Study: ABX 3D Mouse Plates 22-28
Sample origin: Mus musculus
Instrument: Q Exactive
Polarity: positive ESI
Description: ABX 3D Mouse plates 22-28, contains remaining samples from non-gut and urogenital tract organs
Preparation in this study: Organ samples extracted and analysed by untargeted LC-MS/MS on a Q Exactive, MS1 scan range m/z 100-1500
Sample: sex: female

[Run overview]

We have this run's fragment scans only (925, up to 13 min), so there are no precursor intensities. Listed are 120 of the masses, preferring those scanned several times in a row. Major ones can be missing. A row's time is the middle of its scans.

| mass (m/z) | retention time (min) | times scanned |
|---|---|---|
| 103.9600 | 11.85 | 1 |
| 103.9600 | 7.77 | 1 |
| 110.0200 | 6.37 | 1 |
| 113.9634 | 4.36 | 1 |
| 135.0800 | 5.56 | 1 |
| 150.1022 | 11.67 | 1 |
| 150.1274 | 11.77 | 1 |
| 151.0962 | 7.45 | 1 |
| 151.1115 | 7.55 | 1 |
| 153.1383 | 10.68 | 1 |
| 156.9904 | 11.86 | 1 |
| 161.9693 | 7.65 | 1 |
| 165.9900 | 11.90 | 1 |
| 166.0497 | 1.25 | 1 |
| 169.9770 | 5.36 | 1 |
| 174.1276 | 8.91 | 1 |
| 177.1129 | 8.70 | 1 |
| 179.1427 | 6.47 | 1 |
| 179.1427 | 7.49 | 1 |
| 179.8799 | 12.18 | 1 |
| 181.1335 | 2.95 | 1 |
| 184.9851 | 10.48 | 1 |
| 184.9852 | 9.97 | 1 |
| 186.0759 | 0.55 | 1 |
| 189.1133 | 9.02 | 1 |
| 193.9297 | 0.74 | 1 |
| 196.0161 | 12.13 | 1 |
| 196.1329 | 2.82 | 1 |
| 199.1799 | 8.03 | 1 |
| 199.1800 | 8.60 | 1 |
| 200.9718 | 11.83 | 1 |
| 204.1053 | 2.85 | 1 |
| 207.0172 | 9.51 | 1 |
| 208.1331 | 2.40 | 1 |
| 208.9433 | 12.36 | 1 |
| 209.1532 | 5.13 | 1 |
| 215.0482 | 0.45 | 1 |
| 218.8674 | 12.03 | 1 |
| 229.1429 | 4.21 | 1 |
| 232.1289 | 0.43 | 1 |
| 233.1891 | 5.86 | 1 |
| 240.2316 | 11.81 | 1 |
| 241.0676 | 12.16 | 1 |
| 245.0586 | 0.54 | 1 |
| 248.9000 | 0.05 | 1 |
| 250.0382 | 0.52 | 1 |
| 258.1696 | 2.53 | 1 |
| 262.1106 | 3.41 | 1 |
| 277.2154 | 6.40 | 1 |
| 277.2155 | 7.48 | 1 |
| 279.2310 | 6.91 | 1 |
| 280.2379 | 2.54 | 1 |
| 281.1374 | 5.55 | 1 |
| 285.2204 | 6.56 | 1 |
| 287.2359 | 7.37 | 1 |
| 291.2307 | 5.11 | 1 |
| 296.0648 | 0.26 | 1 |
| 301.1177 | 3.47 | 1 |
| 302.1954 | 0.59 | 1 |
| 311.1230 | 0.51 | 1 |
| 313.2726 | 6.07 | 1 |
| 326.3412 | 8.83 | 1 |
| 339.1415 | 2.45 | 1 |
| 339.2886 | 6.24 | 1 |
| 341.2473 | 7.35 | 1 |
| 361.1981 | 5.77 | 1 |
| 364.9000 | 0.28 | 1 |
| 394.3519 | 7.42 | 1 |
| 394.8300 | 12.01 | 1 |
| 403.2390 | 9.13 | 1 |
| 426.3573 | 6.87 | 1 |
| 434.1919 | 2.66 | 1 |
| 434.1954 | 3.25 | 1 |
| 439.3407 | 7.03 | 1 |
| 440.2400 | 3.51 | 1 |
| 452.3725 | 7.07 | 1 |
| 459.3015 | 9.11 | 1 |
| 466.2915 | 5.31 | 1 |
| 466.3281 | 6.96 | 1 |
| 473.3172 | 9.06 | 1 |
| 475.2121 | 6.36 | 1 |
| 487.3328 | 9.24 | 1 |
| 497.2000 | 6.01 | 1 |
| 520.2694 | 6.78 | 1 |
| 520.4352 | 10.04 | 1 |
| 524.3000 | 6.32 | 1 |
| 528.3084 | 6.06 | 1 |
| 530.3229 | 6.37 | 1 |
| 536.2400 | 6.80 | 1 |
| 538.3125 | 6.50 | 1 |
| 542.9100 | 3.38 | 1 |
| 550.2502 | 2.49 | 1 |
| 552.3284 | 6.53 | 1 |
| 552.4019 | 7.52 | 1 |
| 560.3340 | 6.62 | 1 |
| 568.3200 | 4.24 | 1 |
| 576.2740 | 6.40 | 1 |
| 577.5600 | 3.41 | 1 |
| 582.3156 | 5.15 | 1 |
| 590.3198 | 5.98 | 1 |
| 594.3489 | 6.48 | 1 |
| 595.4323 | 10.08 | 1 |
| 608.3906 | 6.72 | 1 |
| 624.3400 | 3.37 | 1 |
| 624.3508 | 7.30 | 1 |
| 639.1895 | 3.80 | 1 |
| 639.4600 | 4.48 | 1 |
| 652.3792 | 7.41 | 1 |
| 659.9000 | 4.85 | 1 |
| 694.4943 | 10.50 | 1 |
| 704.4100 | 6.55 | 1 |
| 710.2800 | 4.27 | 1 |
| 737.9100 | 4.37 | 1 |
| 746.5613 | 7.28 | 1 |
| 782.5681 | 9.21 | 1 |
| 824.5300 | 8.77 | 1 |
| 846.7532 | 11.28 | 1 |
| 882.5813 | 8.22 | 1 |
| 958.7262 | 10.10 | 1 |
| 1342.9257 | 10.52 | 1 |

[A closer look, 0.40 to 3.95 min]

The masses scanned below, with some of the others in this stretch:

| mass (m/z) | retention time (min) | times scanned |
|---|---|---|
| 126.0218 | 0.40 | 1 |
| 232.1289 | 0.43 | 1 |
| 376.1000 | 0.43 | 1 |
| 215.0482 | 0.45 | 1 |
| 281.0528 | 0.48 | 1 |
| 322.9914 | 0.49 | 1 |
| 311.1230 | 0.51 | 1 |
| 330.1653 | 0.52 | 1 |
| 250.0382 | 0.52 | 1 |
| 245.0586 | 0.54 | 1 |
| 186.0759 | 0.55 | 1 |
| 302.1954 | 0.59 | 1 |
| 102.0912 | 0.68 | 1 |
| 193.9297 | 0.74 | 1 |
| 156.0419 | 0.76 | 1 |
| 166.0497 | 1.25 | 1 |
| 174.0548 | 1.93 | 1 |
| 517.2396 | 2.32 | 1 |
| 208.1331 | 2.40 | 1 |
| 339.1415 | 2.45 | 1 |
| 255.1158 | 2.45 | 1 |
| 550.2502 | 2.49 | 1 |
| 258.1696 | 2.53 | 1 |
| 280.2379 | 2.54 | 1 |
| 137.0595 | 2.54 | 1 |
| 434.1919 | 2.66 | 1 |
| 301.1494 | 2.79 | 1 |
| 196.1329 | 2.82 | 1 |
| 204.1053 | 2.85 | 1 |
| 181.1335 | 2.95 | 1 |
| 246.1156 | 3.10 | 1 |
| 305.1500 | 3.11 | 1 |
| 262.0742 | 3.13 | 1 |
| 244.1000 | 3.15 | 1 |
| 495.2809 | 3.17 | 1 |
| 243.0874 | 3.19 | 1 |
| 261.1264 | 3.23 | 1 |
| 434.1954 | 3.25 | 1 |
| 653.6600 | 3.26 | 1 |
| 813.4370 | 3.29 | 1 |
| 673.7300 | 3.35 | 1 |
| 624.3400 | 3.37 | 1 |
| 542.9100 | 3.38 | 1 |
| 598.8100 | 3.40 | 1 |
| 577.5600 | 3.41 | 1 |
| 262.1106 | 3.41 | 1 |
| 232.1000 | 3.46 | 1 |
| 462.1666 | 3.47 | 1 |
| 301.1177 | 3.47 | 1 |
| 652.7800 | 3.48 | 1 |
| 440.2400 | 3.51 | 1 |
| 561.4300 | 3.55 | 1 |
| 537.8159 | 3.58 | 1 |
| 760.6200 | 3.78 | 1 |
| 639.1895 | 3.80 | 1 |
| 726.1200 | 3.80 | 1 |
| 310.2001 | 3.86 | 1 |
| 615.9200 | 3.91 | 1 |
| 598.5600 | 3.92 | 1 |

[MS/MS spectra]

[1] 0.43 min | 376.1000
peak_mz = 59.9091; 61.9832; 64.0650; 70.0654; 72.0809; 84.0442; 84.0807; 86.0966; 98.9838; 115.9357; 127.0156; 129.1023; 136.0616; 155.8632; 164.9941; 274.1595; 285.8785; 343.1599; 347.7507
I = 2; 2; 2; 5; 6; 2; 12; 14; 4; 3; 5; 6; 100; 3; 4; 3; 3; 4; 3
C12H19N5O7P+; most likely C12H18N5O7P as [M+H]+. No structure assigned. Estimated probability 0.97. Class: Purine nucleotides.
Ranked candidates for C12H18N5O7P [M+H]+: 0.14 CCOP(=O)(O)OC1C(O)C(CO)OC1n1cnc2c(N)ncnc21 (in silico); 0.07 CCOP(=O)(O)OC1C(CO)OC(n2cnc3c(N)ncnc32)C1O (in silico); 0.79 other
Peak formulas, by exact mass: 136.0616 C5H6N5+; 129.1023 C6H13N2O+; 127.0156 C2H8O4P+; 98.9838 H4O4P+; 86.0966 C5H12N+; 84.0807 C5H10N+; 72.0809 C4H10N+; 70.0654 C4H8N+

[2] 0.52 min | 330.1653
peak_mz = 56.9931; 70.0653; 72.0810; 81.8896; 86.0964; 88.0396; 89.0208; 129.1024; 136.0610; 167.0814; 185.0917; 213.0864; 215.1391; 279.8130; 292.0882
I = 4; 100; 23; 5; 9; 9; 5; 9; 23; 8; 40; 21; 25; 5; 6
C14H24N3O6+; most likely C14H23N3O6 as [M+H]+. No structure assigned. Estimated probability 0.94.
Peak formulas, by exact mass: 215.1391 C10H19N2O3+; 213.0864 C9H13N2O4+; 185.0917 C8H13N2O3+; 167.0814 C8H11N2O2+; 136.0610 C4H10NO4+; 129.1024 C6H13N2O+; 88.0396 C3H6NO2+; 86.0964 C5H12N+; 72.0810 C4H10N+; 70.0653 C4H8N+

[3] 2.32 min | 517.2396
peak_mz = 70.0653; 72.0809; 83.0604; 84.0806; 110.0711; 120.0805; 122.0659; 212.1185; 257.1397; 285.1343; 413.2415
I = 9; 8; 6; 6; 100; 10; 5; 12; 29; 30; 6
C24H33N6O7+; most likely C24H32N6O7 as [M+H]+. No structure assigned. Estimated probability 0.98.
Ranked candidates for C24H32N6O7 [M+H]+: 0.10 CC(C)C(NC(=O)C(Cc1ccccc1)NC(=O)C(N)Cc1cnc[nH]1)C(=O)NC(CC(=O)O)C(=O)O (in silico); 0.08 CC(C)C(NC(=O)C(CC(=O)O)NC(=O)C(Cc1ccccc1)NC(=O)C(N)Cc1cnc[nH]1)C(=O)O (in silico); 0.82 other
Peak formulas, by exact mass: 285.1343 C15H17N4O2+; 257.1397 C14H17N4O+; 212.1185 C13H14N3+; 120.0805 C8H10N+; 110.0711 C5H8N3+; 84.0806 C5H10N+; 83.0604 C4H7N2+; 72.0809 C4H10N+; 70.0653 C4H8N+

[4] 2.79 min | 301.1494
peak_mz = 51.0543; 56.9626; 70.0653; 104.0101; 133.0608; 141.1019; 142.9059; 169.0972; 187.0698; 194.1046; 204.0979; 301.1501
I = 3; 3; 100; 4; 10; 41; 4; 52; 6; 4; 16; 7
[M+H]+ of C12H20N4O5; a weak lead is Pro-Ala-Asn, CC(NC(=O)C1CCCN1)C(=O)NC(CC(N)=O)C(=O)O or something close to it. Estimated probability 0.50. Class: Peptidomimetics.
Peak formulas, by exact mass: 301.1501 precursor; 204.0979 C7H14N3O4+ (loss of C5H7NO); 169.0972 C8H13N2O2+; 141.1019 C7H13N2O+; 133.0608 C4H9N2O3+; 70.0653 C4H8N+

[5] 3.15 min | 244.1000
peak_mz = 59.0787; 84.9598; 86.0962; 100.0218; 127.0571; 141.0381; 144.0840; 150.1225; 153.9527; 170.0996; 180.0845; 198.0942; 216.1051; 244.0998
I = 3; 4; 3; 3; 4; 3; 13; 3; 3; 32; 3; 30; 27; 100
C11H18NO3S+; most likely C11H17NO3S as [M+H]+. No structure assigned. Estimated probability 0.74.
Peak formulas, by exact mass: 244.0998 precursor; 216.1051 C10H18NO2S+ (loss of CO); 198.0942 C10H16NOS+ (loss of CH2O2); 180.0845 C10H14NS+ (loss of CH2O2 + H2O); 170.0996 C9H16NS+ (loss of C2H2O3); 144.0840 C7H14NS+; 127.0571 C7H11S+; 100.0218 C4H6NS+; 86.0962 C5H12N+

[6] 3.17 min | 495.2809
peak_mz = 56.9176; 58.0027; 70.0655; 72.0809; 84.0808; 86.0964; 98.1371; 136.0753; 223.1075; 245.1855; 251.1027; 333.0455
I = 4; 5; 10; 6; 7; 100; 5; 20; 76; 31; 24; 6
C24H39N4O7+; most likely C24H38N4O7 as [M+H]+. No structure assigned. Estimated probability 0.94.
Peak formulas, by exact mass: 251.1027 C12H15N2O4+; 245.1855 C12H25N2O3+; 223.1075 C11H15N2O3+; 136.0753 C8H10NO+; 86.0964 C5H12N+; 84.0808 C5H10N+; 72.0809 C4H10N+; 70.0655 C4H8N+

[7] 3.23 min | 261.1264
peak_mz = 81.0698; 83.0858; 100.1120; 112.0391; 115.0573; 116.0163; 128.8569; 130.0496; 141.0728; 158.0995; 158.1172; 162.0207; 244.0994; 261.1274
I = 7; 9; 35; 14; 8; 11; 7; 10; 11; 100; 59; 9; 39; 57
[M+H]+ of C11H20N2O3S; a weak lead is 2-[(2-pentyl-1,3-thiazolidine-4-carbonyl)amino]acetic acid, CCCCCC1NC(C(=O)NCC(=O)O)CS1 or something close to it. Estimated probability 0.65. Class: Carboxylic acids and derivatives.
Peak formulas, by exact mass: 261.1274 precursor; 244.0994 C11H18NO3S+ (loss of NH3); 162.0207 C5H8NO3S+ (loss of C6H13N); 158.1172 C8H16NO2+; 158.0995 C8H16NS+; 141.0728 C8H13S+; 130.0496 C5H8NO3+; 116.0163 C4H6NOS+; 115.0573 C6H11S+; 112.0391 C5H6NO2+; 100.1120 C6H14N+; 83.0858 C6H11+; 81.0698 C6H9+

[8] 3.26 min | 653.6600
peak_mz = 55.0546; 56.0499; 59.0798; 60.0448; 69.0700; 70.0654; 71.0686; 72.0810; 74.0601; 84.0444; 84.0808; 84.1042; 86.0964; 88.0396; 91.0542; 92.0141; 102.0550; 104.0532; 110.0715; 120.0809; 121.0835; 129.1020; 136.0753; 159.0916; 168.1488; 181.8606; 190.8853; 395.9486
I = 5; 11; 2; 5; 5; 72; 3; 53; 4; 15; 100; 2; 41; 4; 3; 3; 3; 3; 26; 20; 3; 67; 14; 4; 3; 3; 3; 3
By mass alone: 129.1020 C6H13N2O+, 120.0809 C8H10N+, 86.0964 C5H12N+, 84.0808 C5H10N+, 84.0444 C4H6NO+, 72.0810 C4H10N+, 70.0654 C4H8N+, 69.0700 C5H9+, 56.0499 C3H6N+. Often a marker: 120.0809 (phenylalanine immonium), 86.0964 (leucine or isoleucine immonium), 84.0808 (lysine or pipecolate immonium); isomers are possible.

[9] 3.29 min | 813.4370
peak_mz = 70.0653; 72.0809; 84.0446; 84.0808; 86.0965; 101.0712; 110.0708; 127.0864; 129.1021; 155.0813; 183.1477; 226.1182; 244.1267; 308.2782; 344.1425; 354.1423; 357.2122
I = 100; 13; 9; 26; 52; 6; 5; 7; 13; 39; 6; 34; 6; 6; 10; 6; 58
Best ion formula, uncertain: C36H61N8O13+. Estimated probability 0.59.
Peak formulas, by exact mass: 344.1425 C26H18N+; 226.1182 C10H16N3O3+; 155.0813 C7H11N2O2+; 129.1021 C6H13N2O+; 127.0864 C6H11N2O+; 110.0708 C5H8N3+; 101.0712 C4H9N2O+; 86.0965 C5H12N+; 84.0808 C5H10N+; 84.0446 C4H6NO+; 72.0809 C4H10N+; 70.0653 C4H8N+

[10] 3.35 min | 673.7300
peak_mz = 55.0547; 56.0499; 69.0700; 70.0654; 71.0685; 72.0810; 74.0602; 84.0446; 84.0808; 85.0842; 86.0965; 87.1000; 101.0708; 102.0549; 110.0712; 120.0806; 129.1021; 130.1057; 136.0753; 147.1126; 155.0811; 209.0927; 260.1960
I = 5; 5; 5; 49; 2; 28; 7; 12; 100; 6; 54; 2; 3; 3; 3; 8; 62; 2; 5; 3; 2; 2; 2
By mass alone: 129.1021 C6H13N2O+, 120.0806 C8H10N+, 86.0965 C5H12N+, 84.0808 C5H10N+, 84.0446 C4H6NO+, 74.0602 C3H8NO+, 72.0810 C4H10N+, 70.0654 C4H8N+, 69.0700 C5H9+, 56.0499 C3H6N+, 55.0547 C4H7+. Often a marker: 86.0965 (leucine or isoleucine immonium), 84.0808 (lysine or pipecolate immonium), 70.0654 (proline immonium); isomers are possible.

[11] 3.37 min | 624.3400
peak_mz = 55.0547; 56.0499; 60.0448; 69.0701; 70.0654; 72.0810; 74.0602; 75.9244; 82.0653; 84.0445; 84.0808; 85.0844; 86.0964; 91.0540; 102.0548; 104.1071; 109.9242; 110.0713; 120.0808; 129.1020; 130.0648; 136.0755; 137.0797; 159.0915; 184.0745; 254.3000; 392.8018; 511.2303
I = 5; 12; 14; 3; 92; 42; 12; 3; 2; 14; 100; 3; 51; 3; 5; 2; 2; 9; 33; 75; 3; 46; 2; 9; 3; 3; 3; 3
By mass alone: 159.0915 C10H11N2+, 136.0755 C8H10NO+, 129.1020 C6H13N2O+, 120.0808 C8H10N+, 110.0713 C5H8N3+, 102.0548 C4H8NO2+, 86.0964 C5H12N+, 84.0808 C5H10N+, 84.0445 C4H6NO+, 74.0602 C3H8NO+, 72.0810 C4H10N+, 70.0654 C4H8N+, 60.0448 C2H6NO+, 56.0499 C3H6N+, 55.0547 C4H7+. Often a marker: 136.0755 (tyrosine immonium), 120.0808 (phenylalanine immonium), 84.0808 (lysine or pipecolate immonium); isomers are possible.

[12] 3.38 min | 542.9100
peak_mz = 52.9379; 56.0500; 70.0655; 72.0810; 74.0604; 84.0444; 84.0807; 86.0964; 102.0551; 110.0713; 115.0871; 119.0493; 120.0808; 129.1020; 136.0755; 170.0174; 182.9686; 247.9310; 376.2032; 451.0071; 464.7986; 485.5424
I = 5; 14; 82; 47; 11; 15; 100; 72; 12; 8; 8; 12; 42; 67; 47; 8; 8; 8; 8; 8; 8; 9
By mass alone: 136.0755 C8H10NO+, 129.1020 C6H13N2O+, 120.0808 C8H10N+, 115.0871 C5H11N2O+, 110.0713 C5H8N3+, 102.0551 C4H8NO2+, 86.0964 C5H12N+, 84.0807 C5H10N+, 84.0444 C4H6NO+, 74.0604 C3H8NO+, 72.0810 C4H10N+, 70.0655 C4H8N+, 56.0500 C3H6N+. Often a marker: 136.0755 (tyrosine immonium), 120.0808 (phenylalanine immonium), 86.0964 (leucine or isoleucine immonium); isomers are possible.

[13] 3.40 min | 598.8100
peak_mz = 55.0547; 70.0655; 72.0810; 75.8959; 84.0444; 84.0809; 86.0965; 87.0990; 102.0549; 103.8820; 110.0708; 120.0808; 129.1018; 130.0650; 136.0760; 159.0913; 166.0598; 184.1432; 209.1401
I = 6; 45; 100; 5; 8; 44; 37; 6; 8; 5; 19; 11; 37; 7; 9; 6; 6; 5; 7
By mass alone: 159.0913 C10H11N2+, 136.0760 C8H10NO+, 130.0650 C9H8N+, 120.0808 C8H10N+, 110.0708 C5H8N3+, 102.0549 C4H8NO2+, 86.0965 C5H12N+, 84.0809 C5H10N+, 84.0444 C4H6NO+, 72.0810 C4H10N+, 70.0655 C4H8N+, 55.0547 C4H7+. Often a marker: 110.0708 (histidine immonium), 86.0965 (leucine or isoleucine immonium), 84.0809 (lysine or pipecolate immonium); isomers are possible.

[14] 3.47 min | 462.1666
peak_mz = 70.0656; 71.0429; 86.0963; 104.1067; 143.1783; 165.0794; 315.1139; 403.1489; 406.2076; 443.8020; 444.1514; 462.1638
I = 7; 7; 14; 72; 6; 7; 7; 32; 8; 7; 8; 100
By mass alone: 104.1067 C5H14NO+, 86.0963 C5H12N+, 70.0656 C4H8N+. Often a marker: 104.1067 (choline), 86.0963 (leucine or isoleucine immonium); isomers are possible.

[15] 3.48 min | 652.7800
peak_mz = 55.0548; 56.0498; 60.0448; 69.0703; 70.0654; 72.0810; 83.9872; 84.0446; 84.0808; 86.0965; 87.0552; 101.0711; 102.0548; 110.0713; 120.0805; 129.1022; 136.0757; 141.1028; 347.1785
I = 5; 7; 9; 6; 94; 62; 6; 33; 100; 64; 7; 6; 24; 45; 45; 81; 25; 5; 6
By mass alone: 136.0757 C8H10NO+, 129.1022 C6H13N2O+, 120.0805 C8H10N+, 110.0713 C5H8N3+, 102.0548 C4H8NO2+, 101.0711 C4H9N2O+, 87.0552 C3H7N2O+, 86.0965 C5H12N+, 84.0808 C5H10N+, 84.0446 C4H6NO+, 72.0810 C4H10N+, 70.0654 C4H8N+, 69.0703 C5H9+, 60.0448 C2H6NO+, 56.0498 C3H6N+. Often a marker: 136.0757 (tyrosine immonium), 120.0805 (phenylalanine immonium), 110.0713 (histidine immonium); isomers are possible.

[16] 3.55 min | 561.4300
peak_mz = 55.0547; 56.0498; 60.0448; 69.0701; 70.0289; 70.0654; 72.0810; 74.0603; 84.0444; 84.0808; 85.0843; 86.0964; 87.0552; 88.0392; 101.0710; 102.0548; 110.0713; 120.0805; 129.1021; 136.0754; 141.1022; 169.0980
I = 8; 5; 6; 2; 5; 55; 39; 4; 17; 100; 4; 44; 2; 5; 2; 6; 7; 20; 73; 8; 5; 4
By mass alone: 141.1022 C7H13N2O+, 136.0754 C8H10NO+, 129.1021 C6H13N2O+, 120.0805 C8H10N+, 110.0713 C5H8N3+, 102.0548 C4H8NO2+, 86.0964 C5H12N+, 84.0808 C5H10N+, 84.0444 C4H6NO+, 72.0810 C4H10N+, 70.0654 C4H8N+, 70.0289 C3H4NO+, 60.0448 C2H6NO+, 56.0498 C3H6N+, 55.0547 C4H7+. Often a marker: 120.0805 (phenylalanine immonium), 86.0964 (leucine or isoleucine immonium), 84.0808 (lysine or pipecolate immonium); isomers are possible.

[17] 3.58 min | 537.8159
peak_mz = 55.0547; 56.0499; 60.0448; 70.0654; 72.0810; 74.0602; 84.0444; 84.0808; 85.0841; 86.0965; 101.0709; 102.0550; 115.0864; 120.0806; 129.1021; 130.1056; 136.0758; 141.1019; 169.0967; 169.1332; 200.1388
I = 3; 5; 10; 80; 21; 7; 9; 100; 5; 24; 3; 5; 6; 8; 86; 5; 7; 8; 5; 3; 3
By mass alone: 141.1019 C7H13N2O+, 136.0758 C8H10NO+, 129.1021 C6H13N2O+, 120.0806 C8H10N+, 115.0864 C5H11N2O+, 102.0550 C4H8NO2+, 86.0965 C5H12N+, 84.0808 C5H10N+, 84.0444 C4H6NO+, 74.0602 C3H8NO+, 72.0810 C4H10N+, 70.0654 C4H8N+, 60.0448 C2H6NO+, 56.0499 C3H6N+. Often a marker: 86.0965 (leucine or isoleucine immonium), 84.0808 (lysine or pipecolate immonium), 70.0654 (proline immonium); isomers are possible.

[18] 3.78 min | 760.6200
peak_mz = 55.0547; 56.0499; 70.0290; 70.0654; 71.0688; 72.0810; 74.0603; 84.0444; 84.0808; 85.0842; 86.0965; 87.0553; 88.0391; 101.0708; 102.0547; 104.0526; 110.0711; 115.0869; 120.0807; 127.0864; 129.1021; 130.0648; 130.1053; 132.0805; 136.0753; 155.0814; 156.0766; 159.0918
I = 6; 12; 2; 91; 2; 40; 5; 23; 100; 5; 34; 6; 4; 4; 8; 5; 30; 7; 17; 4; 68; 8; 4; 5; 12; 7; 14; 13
By mass alone: 159.0918 C10H11N2+, 156.0766 C6H10N3O2+, 155.0814 C7H11N2O2+, 136.0753 C8H10NO+, 130.0648 C9H8N+, 129.1021 C6H13N2O+, 120.0807 C8H10N+, 115.0869 C5H11N2O+, 110.0711 C5H8N3+, 102.0547 C4H8NO2+, 87.0553 C3H7N2O+, 86.0965 C5H12N+, 84.0808 C5H10N+, 84.0444 C4H6NO+, 74.0603 C3H8NO+, 72.0810 C4H10N+, 70.0654 C4H8N+, 56.0499 C3H6N+, 55.0547 C4H7+. Often a marker: 120.0807 (phenylalanine immonium), 110.0711 (histidine immonium), 86.0965 (leucine or isoleucine immonium); isomers are possible.

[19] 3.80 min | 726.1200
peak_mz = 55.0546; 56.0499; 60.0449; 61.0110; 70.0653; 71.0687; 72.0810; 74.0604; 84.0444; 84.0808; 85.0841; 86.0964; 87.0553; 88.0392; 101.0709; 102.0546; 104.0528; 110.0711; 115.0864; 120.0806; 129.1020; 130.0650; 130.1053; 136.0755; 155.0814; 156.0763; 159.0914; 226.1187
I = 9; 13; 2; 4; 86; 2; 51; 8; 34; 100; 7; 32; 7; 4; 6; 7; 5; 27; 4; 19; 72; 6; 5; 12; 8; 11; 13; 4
By mass alone: 159.0914 C10H11N2+, 156.0763 C6H10N3O2+, 155.0814 C7H11N2O2+, 136.0755 C8H10NO+, 130.0650 C9H8N+, 129.1020 C6H13N2O+, 120.0806 C8H10N+, 110.0711 C5H8N3+, 102.0546 C4H8NO2+, 101.0709 C4H9N2O+, 87.0553 C3H7N2O+, 86.0964 C5H12N+, 84.0808 C5H10N+, 84.0444 C4H6NO+, 74.0604 C3H8NO+, 72.0810 C4H10N+, 70.0653 C4H8N+, 56.0499 C3H6N+, 55.0546 C4H7+. Often a marker: 120.0806 (phenylalanine immonium), 110.0711 (histidine immonium), 86.0964 (leucine or isoleucine immonium); isomers are possible.

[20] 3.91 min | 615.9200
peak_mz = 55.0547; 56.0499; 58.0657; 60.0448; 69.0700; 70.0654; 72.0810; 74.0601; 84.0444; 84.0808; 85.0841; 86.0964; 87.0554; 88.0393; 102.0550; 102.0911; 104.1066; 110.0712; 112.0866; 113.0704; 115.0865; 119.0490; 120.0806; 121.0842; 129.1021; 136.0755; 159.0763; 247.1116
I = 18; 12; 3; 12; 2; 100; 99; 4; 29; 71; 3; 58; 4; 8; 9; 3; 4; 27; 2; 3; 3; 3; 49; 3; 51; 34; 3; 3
By mass alone: 136.0755 C8H10NO+, 129.1021 C6H13N2O+, 120.0806 C8H10N+, 110.0712 C5H8N3+, 102.0550 C4H8NO2+, 88.0393 C3H6NO2+, 86.0964 C5H12N+, 84.0808 C5H10N+, 84.0444 C4H6NO+, 72.0810 C4H10N+, 70.0654 C4H8N+, 60.0448 C2H6NO+, 56.0499 C3H6N+, 55.0547 C4H7+. Often a marker: 136.0755 (tyrosine immonium), 120.0806 (phenylalanine immonium), 110.0712 (histidine immonium); isomers are possible.

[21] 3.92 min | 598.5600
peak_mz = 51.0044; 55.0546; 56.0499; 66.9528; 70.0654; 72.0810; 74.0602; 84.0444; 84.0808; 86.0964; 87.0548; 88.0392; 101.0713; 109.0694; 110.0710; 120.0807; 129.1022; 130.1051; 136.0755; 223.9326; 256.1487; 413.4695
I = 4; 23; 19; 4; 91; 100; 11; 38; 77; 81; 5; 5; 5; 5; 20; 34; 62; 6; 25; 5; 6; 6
By mass alone: 136.0755 C8H10NO+, 129.1022 C6H13N2O+, 120.0807 C8H10N+, 110.0710 C5H8N3+, 101.0713 C4H9N2O+, 88.0392 C3H6NO2+, 87.0548 C3H7N2O+, 86.0964 C5H12N+, 84.0808 C5H10N+, 84.0444 C4H6NO+, 74.0602 C3H8NO+, 72.0810 C4H10N+, 70.0654 C4H8N+, 56.0499 C3H6N+, 55.0546 C4H7+. Often a marker: 136.0755 (tyrosine immonium), 120.0807 (phenylalanine immonium), 110.0710 (histidine immonium); isomers are possible.

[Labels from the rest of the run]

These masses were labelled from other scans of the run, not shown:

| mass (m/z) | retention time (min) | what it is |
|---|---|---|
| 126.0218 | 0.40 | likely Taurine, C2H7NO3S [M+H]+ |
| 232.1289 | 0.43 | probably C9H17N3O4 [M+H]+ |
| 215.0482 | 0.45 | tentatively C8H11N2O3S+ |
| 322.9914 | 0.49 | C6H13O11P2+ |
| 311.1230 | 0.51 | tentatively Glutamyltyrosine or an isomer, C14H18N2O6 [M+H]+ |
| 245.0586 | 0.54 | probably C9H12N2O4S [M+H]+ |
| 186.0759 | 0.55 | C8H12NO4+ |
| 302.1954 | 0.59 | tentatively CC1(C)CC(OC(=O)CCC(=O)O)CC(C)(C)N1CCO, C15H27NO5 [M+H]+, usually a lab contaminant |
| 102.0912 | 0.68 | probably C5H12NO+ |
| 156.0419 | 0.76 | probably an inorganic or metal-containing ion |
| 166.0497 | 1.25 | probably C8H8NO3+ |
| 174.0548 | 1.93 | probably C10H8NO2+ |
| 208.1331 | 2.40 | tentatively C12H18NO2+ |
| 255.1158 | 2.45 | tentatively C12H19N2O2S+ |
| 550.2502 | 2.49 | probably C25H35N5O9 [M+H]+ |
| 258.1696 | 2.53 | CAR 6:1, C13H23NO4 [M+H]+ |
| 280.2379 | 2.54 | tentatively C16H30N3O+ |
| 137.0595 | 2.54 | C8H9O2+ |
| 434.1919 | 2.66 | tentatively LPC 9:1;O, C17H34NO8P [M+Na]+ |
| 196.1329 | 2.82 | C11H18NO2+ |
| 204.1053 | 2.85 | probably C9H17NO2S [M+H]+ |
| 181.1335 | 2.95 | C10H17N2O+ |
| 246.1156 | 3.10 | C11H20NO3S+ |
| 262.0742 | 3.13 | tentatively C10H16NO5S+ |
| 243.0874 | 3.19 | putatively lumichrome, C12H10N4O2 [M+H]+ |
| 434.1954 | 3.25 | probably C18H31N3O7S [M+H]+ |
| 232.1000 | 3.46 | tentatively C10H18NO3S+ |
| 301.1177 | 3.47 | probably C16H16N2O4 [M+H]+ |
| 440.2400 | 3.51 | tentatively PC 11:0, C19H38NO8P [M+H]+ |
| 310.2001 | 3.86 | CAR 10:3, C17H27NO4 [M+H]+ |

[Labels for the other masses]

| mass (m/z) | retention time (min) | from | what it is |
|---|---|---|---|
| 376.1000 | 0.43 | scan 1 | probably C12H18N5O7P [M+H]+ |
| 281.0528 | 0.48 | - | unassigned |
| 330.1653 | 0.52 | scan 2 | probably C14H23N3O6 [M+H]+ |
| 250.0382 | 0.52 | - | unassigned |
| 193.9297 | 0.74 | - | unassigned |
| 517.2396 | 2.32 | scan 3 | probably C24H32N6O7 [M+H]+ |
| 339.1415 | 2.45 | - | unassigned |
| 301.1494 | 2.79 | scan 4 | tentatively Pro-Ala-Asn or an isomer, C12H20N4O5 [M+H]+ |
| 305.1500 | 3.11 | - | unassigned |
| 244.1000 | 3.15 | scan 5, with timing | probably [M+H-NH3]+ of the molecule that gives 261.1264 (C11H20N2O3S) |
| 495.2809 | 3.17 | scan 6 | probably C24H38N4O7 [M+H]+ |
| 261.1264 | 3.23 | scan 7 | tentatively 2-[(2-pentyl-1,3-thiazolidine-4-carbonyl)amino]acetic acid or an isomer, C11H20N2O3S [M+H]+ |
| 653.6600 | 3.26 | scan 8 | unassigned |
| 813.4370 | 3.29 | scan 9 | tentatively C36H61N8O13+ |
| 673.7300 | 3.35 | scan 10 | unassigned |
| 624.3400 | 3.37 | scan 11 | unassigned |
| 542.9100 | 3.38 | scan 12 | unassigned |
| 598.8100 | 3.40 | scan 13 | unassigned |
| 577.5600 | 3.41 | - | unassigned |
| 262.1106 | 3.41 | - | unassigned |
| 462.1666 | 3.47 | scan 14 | unassigned |
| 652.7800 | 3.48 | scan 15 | unassigned |
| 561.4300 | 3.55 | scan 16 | unassigned |
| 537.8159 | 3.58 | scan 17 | unassigned |
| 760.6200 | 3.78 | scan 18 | unassigned |
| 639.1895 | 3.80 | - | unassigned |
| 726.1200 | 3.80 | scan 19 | unassigned |
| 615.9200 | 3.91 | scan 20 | unassigned |
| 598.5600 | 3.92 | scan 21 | unassigned |

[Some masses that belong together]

- At 3.23 min, 2 masses probably come from one molecule, tentatively 2-[(2-pentyl-1,3-thiazolidine-4-carbonyl)amino]acetic acid or an isomer (C11H20N2O3S): 261.1264 [M+H]+ and 244.1000 [M+H-NH3]+.